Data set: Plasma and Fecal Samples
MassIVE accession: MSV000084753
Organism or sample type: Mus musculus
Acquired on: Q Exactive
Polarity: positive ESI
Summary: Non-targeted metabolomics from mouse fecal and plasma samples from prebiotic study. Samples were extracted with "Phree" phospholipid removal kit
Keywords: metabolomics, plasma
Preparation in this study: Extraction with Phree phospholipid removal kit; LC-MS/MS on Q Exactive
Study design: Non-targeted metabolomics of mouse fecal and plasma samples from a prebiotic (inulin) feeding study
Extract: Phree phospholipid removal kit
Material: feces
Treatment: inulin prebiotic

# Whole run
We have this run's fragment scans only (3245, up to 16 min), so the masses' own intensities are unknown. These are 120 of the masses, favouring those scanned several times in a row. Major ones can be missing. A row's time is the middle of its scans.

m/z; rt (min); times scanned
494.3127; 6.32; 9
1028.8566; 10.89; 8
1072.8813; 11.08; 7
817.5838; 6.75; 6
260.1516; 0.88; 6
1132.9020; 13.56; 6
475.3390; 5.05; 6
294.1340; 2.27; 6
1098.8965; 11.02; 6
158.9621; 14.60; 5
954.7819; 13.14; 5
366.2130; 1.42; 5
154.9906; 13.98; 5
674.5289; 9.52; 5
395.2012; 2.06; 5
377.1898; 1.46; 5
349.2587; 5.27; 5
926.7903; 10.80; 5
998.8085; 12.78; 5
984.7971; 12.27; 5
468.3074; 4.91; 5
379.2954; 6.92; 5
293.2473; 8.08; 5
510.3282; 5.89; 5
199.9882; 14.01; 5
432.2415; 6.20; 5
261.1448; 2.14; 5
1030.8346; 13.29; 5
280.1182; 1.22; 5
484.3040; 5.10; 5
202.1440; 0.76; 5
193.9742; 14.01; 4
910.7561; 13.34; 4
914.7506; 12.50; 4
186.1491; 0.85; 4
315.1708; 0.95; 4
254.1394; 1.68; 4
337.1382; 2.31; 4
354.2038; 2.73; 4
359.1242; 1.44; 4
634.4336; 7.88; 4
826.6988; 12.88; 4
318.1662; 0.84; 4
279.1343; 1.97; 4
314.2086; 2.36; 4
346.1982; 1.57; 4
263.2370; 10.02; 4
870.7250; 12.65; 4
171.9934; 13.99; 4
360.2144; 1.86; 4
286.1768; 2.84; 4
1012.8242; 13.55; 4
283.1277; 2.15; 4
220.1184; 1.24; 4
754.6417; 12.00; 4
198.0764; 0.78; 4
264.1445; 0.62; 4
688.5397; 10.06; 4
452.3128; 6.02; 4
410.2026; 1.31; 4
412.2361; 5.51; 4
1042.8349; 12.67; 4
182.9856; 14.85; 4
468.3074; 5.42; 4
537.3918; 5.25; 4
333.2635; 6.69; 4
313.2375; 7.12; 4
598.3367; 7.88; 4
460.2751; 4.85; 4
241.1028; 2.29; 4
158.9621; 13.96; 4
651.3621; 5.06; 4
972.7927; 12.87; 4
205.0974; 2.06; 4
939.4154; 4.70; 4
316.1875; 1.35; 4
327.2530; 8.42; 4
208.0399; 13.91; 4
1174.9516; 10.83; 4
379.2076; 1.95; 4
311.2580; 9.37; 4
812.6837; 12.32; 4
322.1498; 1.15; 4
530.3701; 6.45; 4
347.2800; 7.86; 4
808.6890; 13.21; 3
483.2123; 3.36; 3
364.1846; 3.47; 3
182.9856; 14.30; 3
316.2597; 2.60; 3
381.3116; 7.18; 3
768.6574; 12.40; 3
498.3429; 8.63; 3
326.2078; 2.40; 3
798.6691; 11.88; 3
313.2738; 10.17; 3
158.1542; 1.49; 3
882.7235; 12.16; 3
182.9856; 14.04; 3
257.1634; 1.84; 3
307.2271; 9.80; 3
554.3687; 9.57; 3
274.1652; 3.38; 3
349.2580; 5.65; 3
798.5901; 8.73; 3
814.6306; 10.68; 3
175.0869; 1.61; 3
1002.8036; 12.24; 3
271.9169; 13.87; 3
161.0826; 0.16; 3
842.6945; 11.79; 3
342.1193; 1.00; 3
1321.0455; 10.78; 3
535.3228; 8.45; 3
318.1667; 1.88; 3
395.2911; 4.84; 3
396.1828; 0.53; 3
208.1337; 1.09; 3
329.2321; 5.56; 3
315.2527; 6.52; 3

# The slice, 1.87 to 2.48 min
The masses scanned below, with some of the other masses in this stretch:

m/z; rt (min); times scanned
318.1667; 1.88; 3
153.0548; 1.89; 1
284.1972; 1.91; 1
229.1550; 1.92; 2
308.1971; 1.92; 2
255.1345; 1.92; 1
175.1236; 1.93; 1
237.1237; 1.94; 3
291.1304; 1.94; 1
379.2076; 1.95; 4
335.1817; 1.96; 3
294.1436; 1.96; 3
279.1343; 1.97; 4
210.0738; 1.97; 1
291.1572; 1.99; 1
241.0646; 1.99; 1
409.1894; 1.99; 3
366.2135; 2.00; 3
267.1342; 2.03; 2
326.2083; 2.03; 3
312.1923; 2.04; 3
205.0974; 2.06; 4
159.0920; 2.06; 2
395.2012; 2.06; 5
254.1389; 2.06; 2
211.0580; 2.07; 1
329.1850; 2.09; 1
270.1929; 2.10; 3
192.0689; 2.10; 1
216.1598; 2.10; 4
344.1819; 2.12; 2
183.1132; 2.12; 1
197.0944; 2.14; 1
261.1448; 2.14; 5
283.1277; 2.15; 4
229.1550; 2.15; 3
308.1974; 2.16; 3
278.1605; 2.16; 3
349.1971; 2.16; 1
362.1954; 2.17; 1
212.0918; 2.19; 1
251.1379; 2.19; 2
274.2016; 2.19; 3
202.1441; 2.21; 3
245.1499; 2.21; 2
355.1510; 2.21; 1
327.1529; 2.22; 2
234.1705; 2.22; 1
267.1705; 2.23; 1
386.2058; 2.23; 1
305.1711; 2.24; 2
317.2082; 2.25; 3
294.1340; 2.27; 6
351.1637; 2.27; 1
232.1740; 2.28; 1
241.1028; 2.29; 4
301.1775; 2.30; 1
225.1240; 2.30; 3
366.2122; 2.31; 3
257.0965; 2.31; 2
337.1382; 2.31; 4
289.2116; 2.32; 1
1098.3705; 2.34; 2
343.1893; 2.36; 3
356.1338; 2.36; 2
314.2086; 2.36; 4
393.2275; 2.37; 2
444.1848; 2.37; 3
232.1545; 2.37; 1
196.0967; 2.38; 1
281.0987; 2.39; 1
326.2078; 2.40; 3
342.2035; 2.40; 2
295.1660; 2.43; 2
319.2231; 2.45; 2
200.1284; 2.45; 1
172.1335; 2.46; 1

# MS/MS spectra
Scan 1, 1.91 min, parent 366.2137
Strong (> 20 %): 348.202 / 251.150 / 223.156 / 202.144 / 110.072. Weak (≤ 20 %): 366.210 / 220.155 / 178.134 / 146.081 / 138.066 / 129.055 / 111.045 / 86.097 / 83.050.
Candidate ion formulas, none certain: C17H28N5O4+ 0.58; C16H32NO8+ 0.41. If right, neutral C17H27N5O4, [M+H]+. Assuming C17H28N5O4+: assigned ions: 348.202 C17H26N5O3+, 251.150 C12H19N4O2+, 223.156 C11H19N4O+, 220.155 C10H22NO4+, 202.144 C10H20NO3+, 178.134 C10H16N3+, 146.081 C6H12NO3+, 138.066 C6H8N3O+, 129.055 C6H9O3+, 111.045 C6H7O2+, 110.072 C5H8N3+, 86.097 C5H12N+, 83.050 C5H7O+.

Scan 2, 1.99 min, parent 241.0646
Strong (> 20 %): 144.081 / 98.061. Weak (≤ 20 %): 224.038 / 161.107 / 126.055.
Likely 2-(1H-indol-3-yl)ethylsulfamic acid, O=S(=O)(O)NCCc1c[nH]c2ccccc12 (C10H12N2O3S, [M+H]+).
Peaks: 98.061 C5H8NO+; 126.055 C6H8NO2+; 144.081 C10H10N+ (loss of H3NO3S); 161.107 C10H13N2+ (loss of SO3); 224.038 C10H10NO3S+ (loss of NH3)
Structure candidates for C10H12N2O3S [M+H]+, most likely first: 2-(1H-indol-3-yl)ethylsulfamic acid, O=S(=O)(O)NCCc1c[nH]c2ccccc12, p=0.74; other, p=0.26

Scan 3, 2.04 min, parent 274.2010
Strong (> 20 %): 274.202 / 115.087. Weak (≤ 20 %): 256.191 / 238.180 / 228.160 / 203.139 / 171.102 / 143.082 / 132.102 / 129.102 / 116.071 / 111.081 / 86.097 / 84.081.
Best ion formula, uncertain: C14H28NO4+.
Peaks: 84.081 C5H10N+; 86.097 C5H12N+; 111.081 C7H11O+; 116.071 C5H10NO2+; 132.102 C6H14NO2+; 171.102 C9H15O3+; 228.160 C12H22NO3+ (loss of C2H6O); 238.180 C14H24NO2+ (loss of 2 H2O); 256.191 C14H26NO3+ (loss of H2O); 274.202 precursor

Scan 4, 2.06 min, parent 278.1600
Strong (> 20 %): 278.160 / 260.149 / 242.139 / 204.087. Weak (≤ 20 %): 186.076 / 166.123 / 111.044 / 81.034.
Best ion formula, uncertain: C12H24NO6+.
Peaks: 81.034 C5H5O+; 111.044 C6H7O2+; 166.123 C10H16NO+; 204.087 C8H14NO5+ (loss of C4H10O); 242.139 C12H20NO4+ (loss of 2 H2O); 260.149 C12H22NO5+ (loss of H2O); 278.160 precursor

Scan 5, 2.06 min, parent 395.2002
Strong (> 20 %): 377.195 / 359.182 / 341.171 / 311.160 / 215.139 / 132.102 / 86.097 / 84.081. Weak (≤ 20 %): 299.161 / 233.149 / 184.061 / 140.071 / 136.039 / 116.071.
Fragments with one fitting formula: 132.102 C6H14NO2+, 116.071 C5H10NO2+, 86.097 C5H12N+, 84.081 C5H10N+. Often a marker: 86.097 (leucine or isoleucine immonium), 84.081 (lysine or pipecolate immonium); isomers are possible.

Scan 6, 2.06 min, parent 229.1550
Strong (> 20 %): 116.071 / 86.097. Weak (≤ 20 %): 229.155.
[M+H]+ of C11H20N2O3; a weak lead is H-Ile-Pro-OH, CCC(C)C(N)C(=O)N1CCCC1C(=O)O or something close to it. Class: Carboxylic acids and derivatives.
Peaks: 86.097 C5H12N+; 116.071 C5H10NO2+; 229.155 precursor
Structure candidates for C11H20N2O3 [M+H]+, most likely first: H-Ile-Pro-OH, CCC(C)C(N)C(=O)N1CCCC1C(=O)O, p=0.43; Leucylproline, CC(C)CC(N)C(=O)N1CCCC1C(=O)O, p=0.25; other, p=0.32

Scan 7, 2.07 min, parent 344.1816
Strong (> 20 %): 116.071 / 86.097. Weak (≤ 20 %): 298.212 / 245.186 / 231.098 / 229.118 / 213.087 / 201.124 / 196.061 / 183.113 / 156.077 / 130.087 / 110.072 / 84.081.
C15H26N3O6+; most likely C15H25N3O6 as [M+H]+. No structure assigned.
Peaks: 84.081 C5H10N+; 86.097 C5H12N+; 110.072 C5H8N3+; 116.071 C5H10NO2+; 130.087 C6H12NO2+; 156.077 C6H10N3O2+; 183.113 C9H15N2O2+; 196.061 C9H10NO4+; 201.124 C9H17N2O3+; 213.087 C9H13N2O4+; 229.118 C10H17N2O4+; 231.098 C9H15N2O5+; 245.186 C12H25N2O3+ (loss of C3HNO3)
Structure candidates for C15H25N3O6 [M+H]+, most likely first: Ile-Asp-Pro, CCC(C)C(N)C(=O)NC(CC(=O)O)C(=O)N1CCCC1C(=O)O, p=0.18; Leu-Asp-Pro, CC(C)CC(N)C(=O)NC(CC(=O)O)C(=O)N1CCCC1C(=O)O, p=0.17; other, p=0.65

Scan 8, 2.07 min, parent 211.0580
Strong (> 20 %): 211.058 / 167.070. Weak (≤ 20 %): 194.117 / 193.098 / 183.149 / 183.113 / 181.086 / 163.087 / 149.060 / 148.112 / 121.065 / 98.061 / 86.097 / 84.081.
Unknown.

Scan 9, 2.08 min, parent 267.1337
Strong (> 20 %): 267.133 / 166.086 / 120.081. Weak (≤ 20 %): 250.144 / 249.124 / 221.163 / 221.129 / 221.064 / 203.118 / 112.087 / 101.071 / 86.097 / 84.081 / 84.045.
[M+H]+ of C13H18N2O4; probably H-Thr-Phe-OH, CC(O)C(N)C(=O)NC(Cc1ccccc1)C(=O)O or a near isomer.
Peaks: 84.045 C4H6NO+; 86.097 C5H12N+; 120.081 C8H10N+; 166.086 C9H12NO2+; 203.118 C12H15N2O+ (loss of CH2O2 + H2O); 221.129 C12H17N2O2+ (loss of CH2O2); 249.124 C13H17N2O3+ (loss of H2O); 267.133 precursor

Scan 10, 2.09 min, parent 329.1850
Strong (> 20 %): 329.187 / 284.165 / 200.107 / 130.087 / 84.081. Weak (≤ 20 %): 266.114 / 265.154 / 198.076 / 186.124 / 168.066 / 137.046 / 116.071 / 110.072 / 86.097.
Candidate ion formulas, none certain: C19H25N2O3+ 0.17. Precursor loses CH3NO to 284.165. Fragments with one fitting formula: 137.046 C5H5N4O+, 130.087 C6H12NO2+, 116.071 C5H10NO2+, 86.097 C5H12N+, 84.081 C5H10N+. Often a marker: 84.081 (lysine or pipecolate immonium); isomers are possible.

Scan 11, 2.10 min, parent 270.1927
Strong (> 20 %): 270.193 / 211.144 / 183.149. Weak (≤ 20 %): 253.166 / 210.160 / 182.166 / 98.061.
[M+H]+ of C12H23N5O2; a weak lead is cyclo(L-Leu-Arg), CC(C)CC1NC(=O)C(CCCNC(=N)N)NC1=O or something close to it. Class: Carboxylic acids and derivatives.
Peaks: 98.061 C5H8NO+; 183.149 C10H19N2O+ (loss of C2H5N3O); 211.144 C11H19N2O2+ (loss of CH5N3); 253.166 C12H21N4O2+ (loss of NH3); 270.193 precursor
Structure candidates for C12H23N5O2 [M+H]+, most likely first: cyclo(L-Leu-Arg), CC(C)CC1NC(=O)C(CCCNC(=N)N)NC1=O, p=0.36; CCC(C)C1NC(=O)C(CCCNC(=N)N)NC1=O (in silico), p=0.08; other, p=0.56

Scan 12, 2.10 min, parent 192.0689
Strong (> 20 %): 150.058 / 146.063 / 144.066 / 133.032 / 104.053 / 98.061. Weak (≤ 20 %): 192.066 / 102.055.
[M+H]+, C7H13NO3S, CSCCC(NC(C)=O)C(=O)O, N-acetyl-dl-methionine [level 2] The isomer CCCC(=O)NC(CS)C(=O)O fits about as well. Belongs to Carboxylic acids and derivatives.
Peaks: 98.061 C5H8NO+ (loss of C2H6O2S); 102.055 C4H8NO2+ (loss of C3H6OS); 104.053 C4H10NS+ (loss of C3H4O3); 133.032 C5H9O2S+ (loss of C2H5NO); 144.066 C6H10NO3+ (loss of CH4S); 146.063 C6H12NOS+ (loss of CH2O2); 150.058 C5H12NO2S+ (loss of C2H2O)

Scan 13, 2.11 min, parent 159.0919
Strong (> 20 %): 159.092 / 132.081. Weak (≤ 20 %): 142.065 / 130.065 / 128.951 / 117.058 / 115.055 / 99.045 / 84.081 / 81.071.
The ion is C10H11N2+.
Peaks: 115.055 C9H7+ (loss of CH4N2); 130.065 C9H8N+ (loss of CH3N); 132.081 C9H10N+ (loss of HCN); 142.065 C10H8N+ (loss of NH3); 159.092 precursor

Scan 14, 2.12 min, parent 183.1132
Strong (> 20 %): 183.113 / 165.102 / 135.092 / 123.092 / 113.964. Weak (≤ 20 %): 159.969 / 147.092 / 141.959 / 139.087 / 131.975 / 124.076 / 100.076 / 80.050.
The ion is C9H15N2O2+. A better scan would help confirm this.
Peaks: 80.050 C5H6N+; 123.092 C7H11N2+ (loss of C2H4O2); 124.076 C7H10NO+ (loss of C2H5NO); 135.092 C8H11N2+ (loss of CH4O2); 139.087 C7H11N2O+ (loss of C2H4O); 147.092 C9H11N2+ (loss of 2 H2O); 165.102 C9H13N2O+ (loss of H2O); 183.113 precursor

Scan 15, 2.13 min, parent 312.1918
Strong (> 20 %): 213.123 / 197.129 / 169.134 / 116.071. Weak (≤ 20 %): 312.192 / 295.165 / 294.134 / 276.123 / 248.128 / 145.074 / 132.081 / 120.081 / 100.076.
[M+H]+ of C15H25N3O4; probably Val-pro-pro, CC(C)C(N)C(=O)N1CCCC1C(=O)N1CCCC1C(=O)O or a near isomer.
Peaks: 100.076 C5H10NO+; 116.071 C5H10NO2+; 120.081 C8H10N+; 132.081 C9H10N+; 169.134 C9H17N2O+; 197.129 C10H17N2O2+; 213.123 C10H17N2O3+ (loss of C5H9NO); 248.128 C14H18NO3+; 295.165 C15H23N2O4+ (loss of NH3); 312.192 precursor
Structure candidates for C15H25N3O4 [M+H]+, most likely first: Val-pro-pro, CC(C)C(N)C(=O)N1CCCC1C(=O)N1CCCC1C(=O)O, p=0.46; other, p=0.54

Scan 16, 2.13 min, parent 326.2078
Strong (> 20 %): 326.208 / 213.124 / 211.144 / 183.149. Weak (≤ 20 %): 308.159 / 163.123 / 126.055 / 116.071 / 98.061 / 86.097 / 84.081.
C16H28N3O4+; most likely C16H27N3O4 as [M+H]+. No structure assigned. Class: Polypeptides.
Peaks: 84.081 C5H10N+; 86.097 C5H12N+; 98.061 C5H8NO+; 116.071 C5H10NO2+; 126.055 C6H8NO2+; 183.149 C10H19N2O+; 211.144 C11H19N2O2+; 213.124 C10H17N2O3+; 326.208 precursor
Structure candidates for C16H27N3O4 [M+H]+, most likely first: Ile-Pro-Pro, CCC(C)C(N)C(=O)N1CCCC1C(=O)N1CCCC1C(=O)O, p=0.47; Leu-Pro-Pro, CC(C)CC(N)C(=O)N1CCCC1C(=O)N1CCCC1C(=O)O, p=0.32; other, p=0.21

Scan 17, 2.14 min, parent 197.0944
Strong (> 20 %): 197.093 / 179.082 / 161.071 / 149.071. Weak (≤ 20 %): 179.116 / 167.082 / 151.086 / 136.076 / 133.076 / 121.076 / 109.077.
C9H13N2O3+; most likely C9H12N2O3 as [M+H]+. No structure assigned.
Peaks: 121.076 C7H9N2+ (loss of C2H4O3); 133.076 C8H9N2+ (loss of CH2O2 + H2O); 136.076 C8H10NO+ (loss of CH3NO2); 149.071 C8H9N2O+ (loss of CH4O2); 151.086 C8H11N2O+ (loss of CH2O2); 161.071 C9H9N2O+ (loss of 2 H2O); 167.082 C8H11N2O2+ (loss of CH2O); 179.082 C9H11N2O2+ (loss of H2O); 197.093 precursor

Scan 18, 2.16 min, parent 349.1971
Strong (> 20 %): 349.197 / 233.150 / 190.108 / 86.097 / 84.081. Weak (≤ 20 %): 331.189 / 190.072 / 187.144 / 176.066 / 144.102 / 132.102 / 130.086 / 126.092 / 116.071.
Best ion formula, uncertain: C15H29N2O7+.
Peaks: 84.081 C5H10N+; 86.097 C5H12N+; 116.071 C5H10NO2+; 126.092 C7H12NO+; 130.086 C6H12NO2+; 132.102 C6H14NO2+; 144.102 C7H14NO2+; 187.144 C9H19N2O2+; 190.072 C7H12NO5+; 190.108 C8H16NO4+; 233.150 C10H21N2O4+; 349.197 precursor

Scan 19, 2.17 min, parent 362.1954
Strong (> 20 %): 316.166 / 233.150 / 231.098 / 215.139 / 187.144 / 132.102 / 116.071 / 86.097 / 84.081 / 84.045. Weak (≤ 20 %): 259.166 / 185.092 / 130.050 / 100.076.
Fragments with one fitting formula: 132.102 C6H14NO2+, 130.050 C5H8NO3+, 116.071 C5H10NO2+, 100.076 C5H10NO+, 86.097 C5H12N+, 84.081 C5H10N+, 84.045 C4H6NO+. Often a marker: 86.097 (leucine or isoleucine immonium), 84.081 (lysine or pipecolate immonium), 84.045 (glutamate or glutamine fragment); isomers are possible.

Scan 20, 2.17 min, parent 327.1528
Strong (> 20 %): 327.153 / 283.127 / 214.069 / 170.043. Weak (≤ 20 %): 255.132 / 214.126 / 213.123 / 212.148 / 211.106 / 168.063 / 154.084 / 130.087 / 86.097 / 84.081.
C13H24N2NaO6+; most likely C13H24N2O6 as [M+Na]+. No structure assigned.
Peaks: 84.081 C5H10N+; 130.087 C6H12NO2+; 154.084 C6H13NNaO2+; 168.063 C6H11NNaO3+; 170.043 C5H9NNaO4+; 211.106 C8H16N2NaO3+; 213.123 C10H17N2O3+; 214.069 C7H13NNaO5+; 255.132 C10H20N2NaO4+ (loss of C3H4O2); 283.127 C11H20N2NaO5+ (loss of C2H4O); 327.153 precursor

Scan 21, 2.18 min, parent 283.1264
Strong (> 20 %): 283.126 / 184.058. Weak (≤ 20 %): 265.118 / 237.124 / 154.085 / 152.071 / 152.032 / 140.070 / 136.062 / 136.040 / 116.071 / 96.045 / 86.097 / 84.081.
Best ion formula, uncertain: C11H20N2NaO5+.
Peaks: 84.081 C5H10N+; 86.097 C5H12N+; 96.045 C5H6NO+; 116.071 C5H10NO2+; 136.040 C7H6NO2+; 140.070 C7H10NO2+; 152.032 C5H7NNaO3+; 152.071 C8H10NO2+; 154.085 C6H13NNaO2+; 184.058 C6H11NNaO4+ (loss of C5H9NO); 283.126 precursor

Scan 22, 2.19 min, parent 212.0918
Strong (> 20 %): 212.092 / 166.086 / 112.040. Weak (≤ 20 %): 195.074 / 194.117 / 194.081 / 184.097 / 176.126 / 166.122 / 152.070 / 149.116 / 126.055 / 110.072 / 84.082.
C10H14NO4+; most likely C10H13NO4 as [M+H]+. No structure assigned.
Peaks: 84.082 C5H10N+; 112.040 C5H6NO2+; 126.055 C6H8NO2+ (loss of C4H6O2); 166.086 C9H12NO2+ (loss of CH2O2); 194.081 C10H12NO3+ (loss of H2O); 212.092 precursor

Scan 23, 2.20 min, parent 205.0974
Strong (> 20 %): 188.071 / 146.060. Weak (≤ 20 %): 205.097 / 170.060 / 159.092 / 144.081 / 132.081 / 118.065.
Level 2: Tryptophan | C11H12N2O2 | [M+H]+ | c12ccccc1c(CC(N)C(=O)O)c[nH]2 Ambiguous: O=C(O)CNCc1c[nH]c2ccccc12 fits too. (Organoheterocyclic compounds / Indoles and derivatives).
Peaks: 118.065 C8H8N+ (loss of C3H5NO2); 132.081 C9H10N+ (loss of C2H3NO2); 144.081 C10H10N+ (loss of CH3NO2); 146.060 C9H8NO+ (loss of C2H5NO); 159.092 C10H11N2+ (loss of CH2O2); 170.060 C11H8NO+ (loss of H2O + NH3); 188.071 C11H10NO2+ (loss of NH3); 205.097 precursor

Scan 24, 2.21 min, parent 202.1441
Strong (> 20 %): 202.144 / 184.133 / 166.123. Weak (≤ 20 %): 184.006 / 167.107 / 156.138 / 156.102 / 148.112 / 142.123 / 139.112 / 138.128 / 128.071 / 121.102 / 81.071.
The ion is C10H20NO3+.
Peaks: 81.071 C6H9+; 121.102 C9H13+; 128.071 C6H10NO2+ (loss of C4H10O); 138.128 C9H16N+ (loss of CH2O2 + H2O); 139.112 C9H15O+ (loss of CH5NO2); 142.123 C8H16NO+ (loss of C2H4O2); 148.112 C10H14N+ (loss of 3 H2O); 156.102 C8H14NO2+ (loss of C2H6O); 156.138 C9H18NO+ (loss of CH2O2); 166.123 C10H16NO+ (loss of 2 H2O); 167.107 C10H15O2+ (loss of H2O + NH3); 184.133 C10H18NO2+ (loss of H2O); 202.144 precursor

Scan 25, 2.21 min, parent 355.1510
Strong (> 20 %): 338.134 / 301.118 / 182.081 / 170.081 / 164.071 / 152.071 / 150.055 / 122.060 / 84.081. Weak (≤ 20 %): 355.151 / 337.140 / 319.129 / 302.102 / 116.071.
C16H23N2O7+; most likely C16H22N2O7 as [M+H]+. No structure assigned.
Peaks: 84.081 C5H10N+; 116.071 C5H10NO2+; 122.060 C7H8NO+; 150.055 C8H8NO2+; 152.071 C8H10NO2+; 164.071 C9H10NO2+; 170.081 C8H12NO3+; 182.081 C9H12NO3+; 301.118 C16H17N2O4+ (loss of 3 H2O); 302.102 C16H16NO5+ (loss of 2 H2O + NH3); 319.129 C16H19N2O5+ (loss of 2 H2O); 337.140 C16H21N2O6+ (loss of H2O); 355.151 precursor

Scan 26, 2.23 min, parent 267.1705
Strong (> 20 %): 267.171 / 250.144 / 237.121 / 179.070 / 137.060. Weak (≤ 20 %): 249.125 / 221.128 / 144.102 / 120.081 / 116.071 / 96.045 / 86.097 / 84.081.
[M+H]+ of C14H22N2O3; best candidate, uncertain: COc1cc(CCC(=O)NCCCCN)ccc1O. Class: Phenols.
Peaks: 84.081 C5H10N+; 86.097 C5H12N+; 96.045 C5H6NO+; 120.081 C8H10N+; 137.060 C8H9O2+; 144.102 C7H14NO2+; 179.070 C10H11O3+ (loss of C4H12N2); 221.128 C12H17N2O2+ (loss of C2H6O); 250.144 C14H20NO3+ (loss of NH3); 267.171 precursor
Structure candidates for C14H22N2O3 [M+H]+, most likely first: COc1cc(CCC(=O)NCCCCN)ccc1O, p=0.68; other, p=0.32

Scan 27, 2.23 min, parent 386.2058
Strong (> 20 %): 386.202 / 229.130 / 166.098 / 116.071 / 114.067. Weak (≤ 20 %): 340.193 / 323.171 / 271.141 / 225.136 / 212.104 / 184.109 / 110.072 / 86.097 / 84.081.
Candidate ion formulas, none certain: C21H28N3O4+ 0.14. Fragments with one fitting formula: 166.098 C8H12N3O+, 116.071 C5H10NO2+, 86.097 C5H12N+, 84.081 C5H10N+. Often a marker: 86.097 (leucine or isoleucine immonium), 84.081 (lysine or pipecolate immonium); isomers are possible.

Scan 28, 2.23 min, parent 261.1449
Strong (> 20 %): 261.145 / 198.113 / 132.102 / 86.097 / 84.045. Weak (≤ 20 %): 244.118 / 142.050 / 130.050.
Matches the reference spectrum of gamma-Glutamylleucine. Formula C11H20N2O5, ion [M+H]+, structure CC(C)CC(N=C(O)CCC(N)C(=O)O)C(=O)O. Isomers are not excluded.
Peaks: 84.045 C4H6NO+; 86.097 C5H12N+; 130.050 C5H8NO3+; 132.102 C6H14NO2+; 142.050 C6H8NO3+; 198.113 C10H16NO3+ (loss of CH5NO2); 244.118 C11H18NO5+ (loss of NH3); 261.145 precursor

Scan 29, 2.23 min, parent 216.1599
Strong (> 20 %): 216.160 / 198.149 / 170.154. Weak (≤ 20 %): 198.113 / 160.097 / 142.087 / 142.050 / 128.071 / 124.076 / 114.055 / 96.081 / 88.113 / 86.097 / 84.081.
The ion is C11H22NO3+.
Peaks: 84.081 C5H10N+; 86.097 C5H12N+; 88.113 C5H14N+; 96.081 C6H10N+; 114.055 C5H8NO2+; 128.071 C6H10NO2+ (loss of C5H12O); 142.087 C7H12NO2+ (loss of C4H10O); 160.097 C7H14NO3+ (loss of C4H8); 170.154 C10H20NO+ (loss of CH2O2); 198.149 C11H20NO2+ (loss of H2O); 216.160 precursor

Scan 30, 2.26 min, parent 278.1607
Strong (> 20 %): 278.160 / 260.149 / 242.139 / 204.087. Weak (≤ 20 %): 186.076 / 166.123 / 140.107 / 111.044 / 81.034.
Best ion formula, uncertain: C12H24NO6+.
Peaks: 81.034 C5H5O+; 111.044 C6H7O2+; 166.123 C10H16NO+; 204.087 C8H14NO5+ (loss of C4H10O); 242.139 C12H20NO4+ (loss of 2 H2O); 260.149 C12H22NO5+ (loss of H2O); 278.160 precursor

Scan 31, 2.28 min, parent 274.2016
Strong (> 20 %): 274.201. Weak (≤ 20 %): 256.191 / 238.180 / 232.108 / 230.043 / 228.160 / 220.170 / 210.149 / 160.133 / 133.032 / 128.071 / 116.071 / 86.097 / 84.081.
Best ion formula, uncertain: C14H28NO4+.
Peaks: 84.081 C5H10N+; 86.097 C5H12N+; 116.071 C5H10NO2+; 128.071 C6H10NO2+; 160.133 C8H18NO2+; 210.149 C12H20NO2+; 220.170 C14H22NO+ (loss of 3 H2O); 228.160 C12H22NO3+ (loss of C2H6O); 238.180 C14H24NO2+ (loss of 2 H2O); 256.191 C14H26NO3+ (loss of H2O); 274.201 precursor

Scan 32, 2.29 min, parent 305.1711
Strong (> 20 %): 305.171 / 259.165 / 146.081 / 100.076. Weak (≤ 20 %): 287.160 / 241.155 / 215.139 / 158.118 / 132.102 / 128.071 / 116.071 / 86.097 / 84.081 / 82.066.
Comes out with scan 20, and together they fit one molecule, C13H24N2O6, as [M+Na]+ there and [M+H]+ here. The ion is then C13H25N2O6+.
Peaks: 82.066 C5H8N+; 84.081 C5H10N+; 100.076 C5H10NO+; 128.071 C6H10NO2+; 146.081 C6H12NO3+; 215.139 C10H19N2O3+ (loss of C3H6O3); 241.155 C12H21N2O3+ (loss of CH2O2 + H2O); 259.165 C12H23N2O4+ (loss of CH2O2); 287.160 C13H23N2O5+ (loss of H2O); 305.171 precursor

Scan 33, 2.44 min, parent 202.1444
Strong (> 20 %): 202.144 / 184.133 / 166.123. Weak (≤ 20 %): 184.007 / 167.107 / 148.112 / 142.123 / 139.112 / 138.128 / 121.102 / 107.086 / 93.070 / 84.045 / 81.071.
The ion is C10H20NO3+.
Peaks: 81.071 C6H9+; 84.045 C4H6NO+; 93.070 C7H9+; 107.086 C8H11+; 121.102 C9H13+; 138.128 C9H16N+ (loss of CH2O2 + H2O); 139.112 C9H15O+ (loss of CH5NO2); 142.123 C8H16NO+ (loss of C2H4O2); 148.112 C10H14N+ (loss of 3 H2O); 166.123 C10H16NO+ (loss of 2 H2O); 167.107 C10H15O2+ (loss of H2O + NH3); 184.133 C10H18NO2+ (loss of H2O); 202.144 precursor

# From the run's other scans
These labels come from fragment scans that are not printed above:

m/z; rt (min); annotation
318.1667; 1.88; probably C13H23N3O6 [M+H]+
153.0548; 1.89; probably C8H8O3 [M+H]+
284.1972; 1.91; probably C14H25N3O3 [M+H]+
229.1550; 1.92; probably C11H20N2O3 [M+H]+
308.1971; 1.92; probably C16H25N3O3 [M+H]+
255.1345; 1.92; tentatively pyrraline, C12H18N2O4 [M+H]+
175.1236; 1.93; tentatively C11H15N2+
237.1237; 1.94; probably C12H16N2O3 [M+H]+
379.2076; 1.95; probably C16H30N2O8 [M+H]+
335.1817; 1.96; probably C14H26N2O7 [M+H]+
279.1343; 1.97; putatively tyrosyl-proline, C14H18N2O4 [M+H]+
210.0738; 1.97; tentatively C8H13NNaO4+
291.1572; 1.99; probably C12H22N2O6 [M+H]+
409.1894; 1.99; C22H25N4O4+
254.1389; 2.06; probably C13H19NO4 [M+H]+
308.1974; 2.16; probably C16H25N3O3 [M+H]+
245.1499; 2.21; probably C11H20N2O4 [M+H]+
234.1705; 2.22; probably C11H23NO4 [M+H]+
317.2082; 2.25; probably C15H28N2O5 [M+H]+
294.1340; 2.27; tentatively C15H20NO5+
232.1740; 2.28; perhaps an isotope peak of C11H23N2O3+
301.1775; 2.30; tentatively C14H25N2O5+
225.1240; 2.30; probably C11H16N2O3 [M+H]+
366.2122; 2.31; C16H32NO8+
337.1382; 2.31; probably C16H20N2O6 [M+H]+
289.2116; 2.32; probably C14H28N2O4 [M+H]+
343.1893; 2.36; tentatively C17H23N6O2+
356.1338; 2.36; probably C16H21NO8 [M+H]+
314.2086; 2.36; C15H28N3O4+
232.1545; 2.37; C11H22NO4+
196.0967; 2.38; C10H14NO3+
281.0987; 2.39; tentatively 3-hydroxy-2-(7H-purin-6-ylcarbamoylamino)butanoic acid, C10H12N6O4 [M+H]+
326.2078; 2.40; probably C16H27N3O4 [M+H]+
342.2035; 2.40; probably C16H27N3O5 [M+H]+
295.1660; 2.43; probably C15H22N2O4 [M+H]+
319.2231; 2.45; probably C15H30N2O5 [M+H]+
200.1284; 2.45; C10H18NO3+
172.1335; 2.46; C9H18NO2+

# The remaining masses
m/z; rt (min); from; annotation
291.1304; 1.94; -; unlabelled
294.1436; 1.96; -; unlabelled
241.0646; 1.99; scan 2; likely 2-(1H-indol-3-yl)ethylsulfamic acid, C10H12N2O3S [M+H]+
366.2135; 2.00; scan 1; unlabelled
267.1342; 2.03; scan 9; likely H-Thr-Phe-OH or an isomer, C13H18N2O4 [M+H]+
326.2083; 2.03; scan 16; probably C16H27N3O4 [M+H]+
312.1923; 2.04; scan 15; likely Val-pro-pro or an isomer, C15H25N3O4 [M+H]+
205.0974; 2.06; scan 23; putatively Tryptophan or an isomer, C11H12N2O2 [M+H]+
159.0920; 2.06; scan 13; C10H11N2+
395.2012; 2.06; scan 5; unlabelled
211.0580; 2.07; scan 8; unlabelled
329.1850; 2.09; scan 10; unlabelled
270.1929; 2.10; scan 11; tentatively cyclo(L-Leu-Arg) or an isomer, C12H23N5O2 [M+H]+
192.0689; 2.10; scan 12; putatively N-acetyl-dl-methionine or an isomer, C7H13NO3S [M+H]+
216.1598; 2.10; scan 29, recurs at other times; C11H22NO3+ (perhaps background, or a peak's tail)
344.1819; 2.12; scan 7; probably C15H25N3O6 [M+H]+
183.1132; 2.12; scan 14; probably C9H15N2O2+
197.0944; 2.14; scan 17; probably C9H12N2O3 [M+H]+
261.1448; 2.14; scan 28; putatively gamma-Glutamylleucine or an isomer, C11H20N2O5 [M+H]+
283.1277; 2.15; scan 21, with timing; probably [M+Na]+ of the molecule that gives 261.1448 (putatively gamma-Glutamylleucine or an isomer)
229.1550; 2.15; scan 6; tentatively H-Ile-Pro-OH or an isomer, C11H20N2O3 [M+H]+
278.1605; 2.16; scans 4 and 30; tentatively C12H24NO6+
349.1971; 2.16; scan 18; tentatively C15H29N2O7+
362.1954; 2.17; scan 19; unlabelled
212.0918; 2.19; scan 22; probably C10H13NO4 [M+H]+
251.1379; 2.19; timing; probably [M+Na]+ of the molecule that gives 229.1550 (tentatively H-Ile-Pro-OH or an isomer)
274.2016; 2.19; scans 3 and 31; tentatively C14H28NO4+
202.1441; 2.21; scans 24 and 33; C10H20NO3+
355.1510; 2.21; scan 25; probably C16H22N2O7 [M+H]+
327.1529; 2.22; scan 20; probably C13H24N2O6 [M+Na]+
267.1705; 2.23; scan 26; tentatively COc1cc(CCC(=O)NCCCCN)ccc1O, C14H22N2O3 [M+H]+
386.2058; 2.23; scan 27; unlabelled
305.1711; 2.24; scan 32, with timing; probably [M+H]+ of the molecule that gives 327.1529 (C13H24N2O6)
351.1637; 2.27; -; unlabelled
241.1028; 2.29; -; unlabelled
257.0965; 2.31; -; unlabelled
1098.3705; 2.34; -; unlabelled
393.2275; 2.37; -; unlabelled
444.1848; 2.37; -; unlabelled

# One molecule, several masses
- At 2.14 min, 2 masses probably come from one molecule, putatively gamma-Glutamylleucine or an isomer (C11H20N2O5): 261.1448 [M+H]+ and 283.1277 [M+Na]+.
- At 2.15 min, 2 masses probably come from one molecule, tentatively H-Ile-Pro-OH or an isomer (C11H20N2O3): 229.1550 [M+H]+ and 251.1379 [M+Na]+.
- At 2.22 min, 2 masses probably come from one molecule, C13H24N2O6: 327.1529 [M+Na]+ and 305.1711 [M+H]+.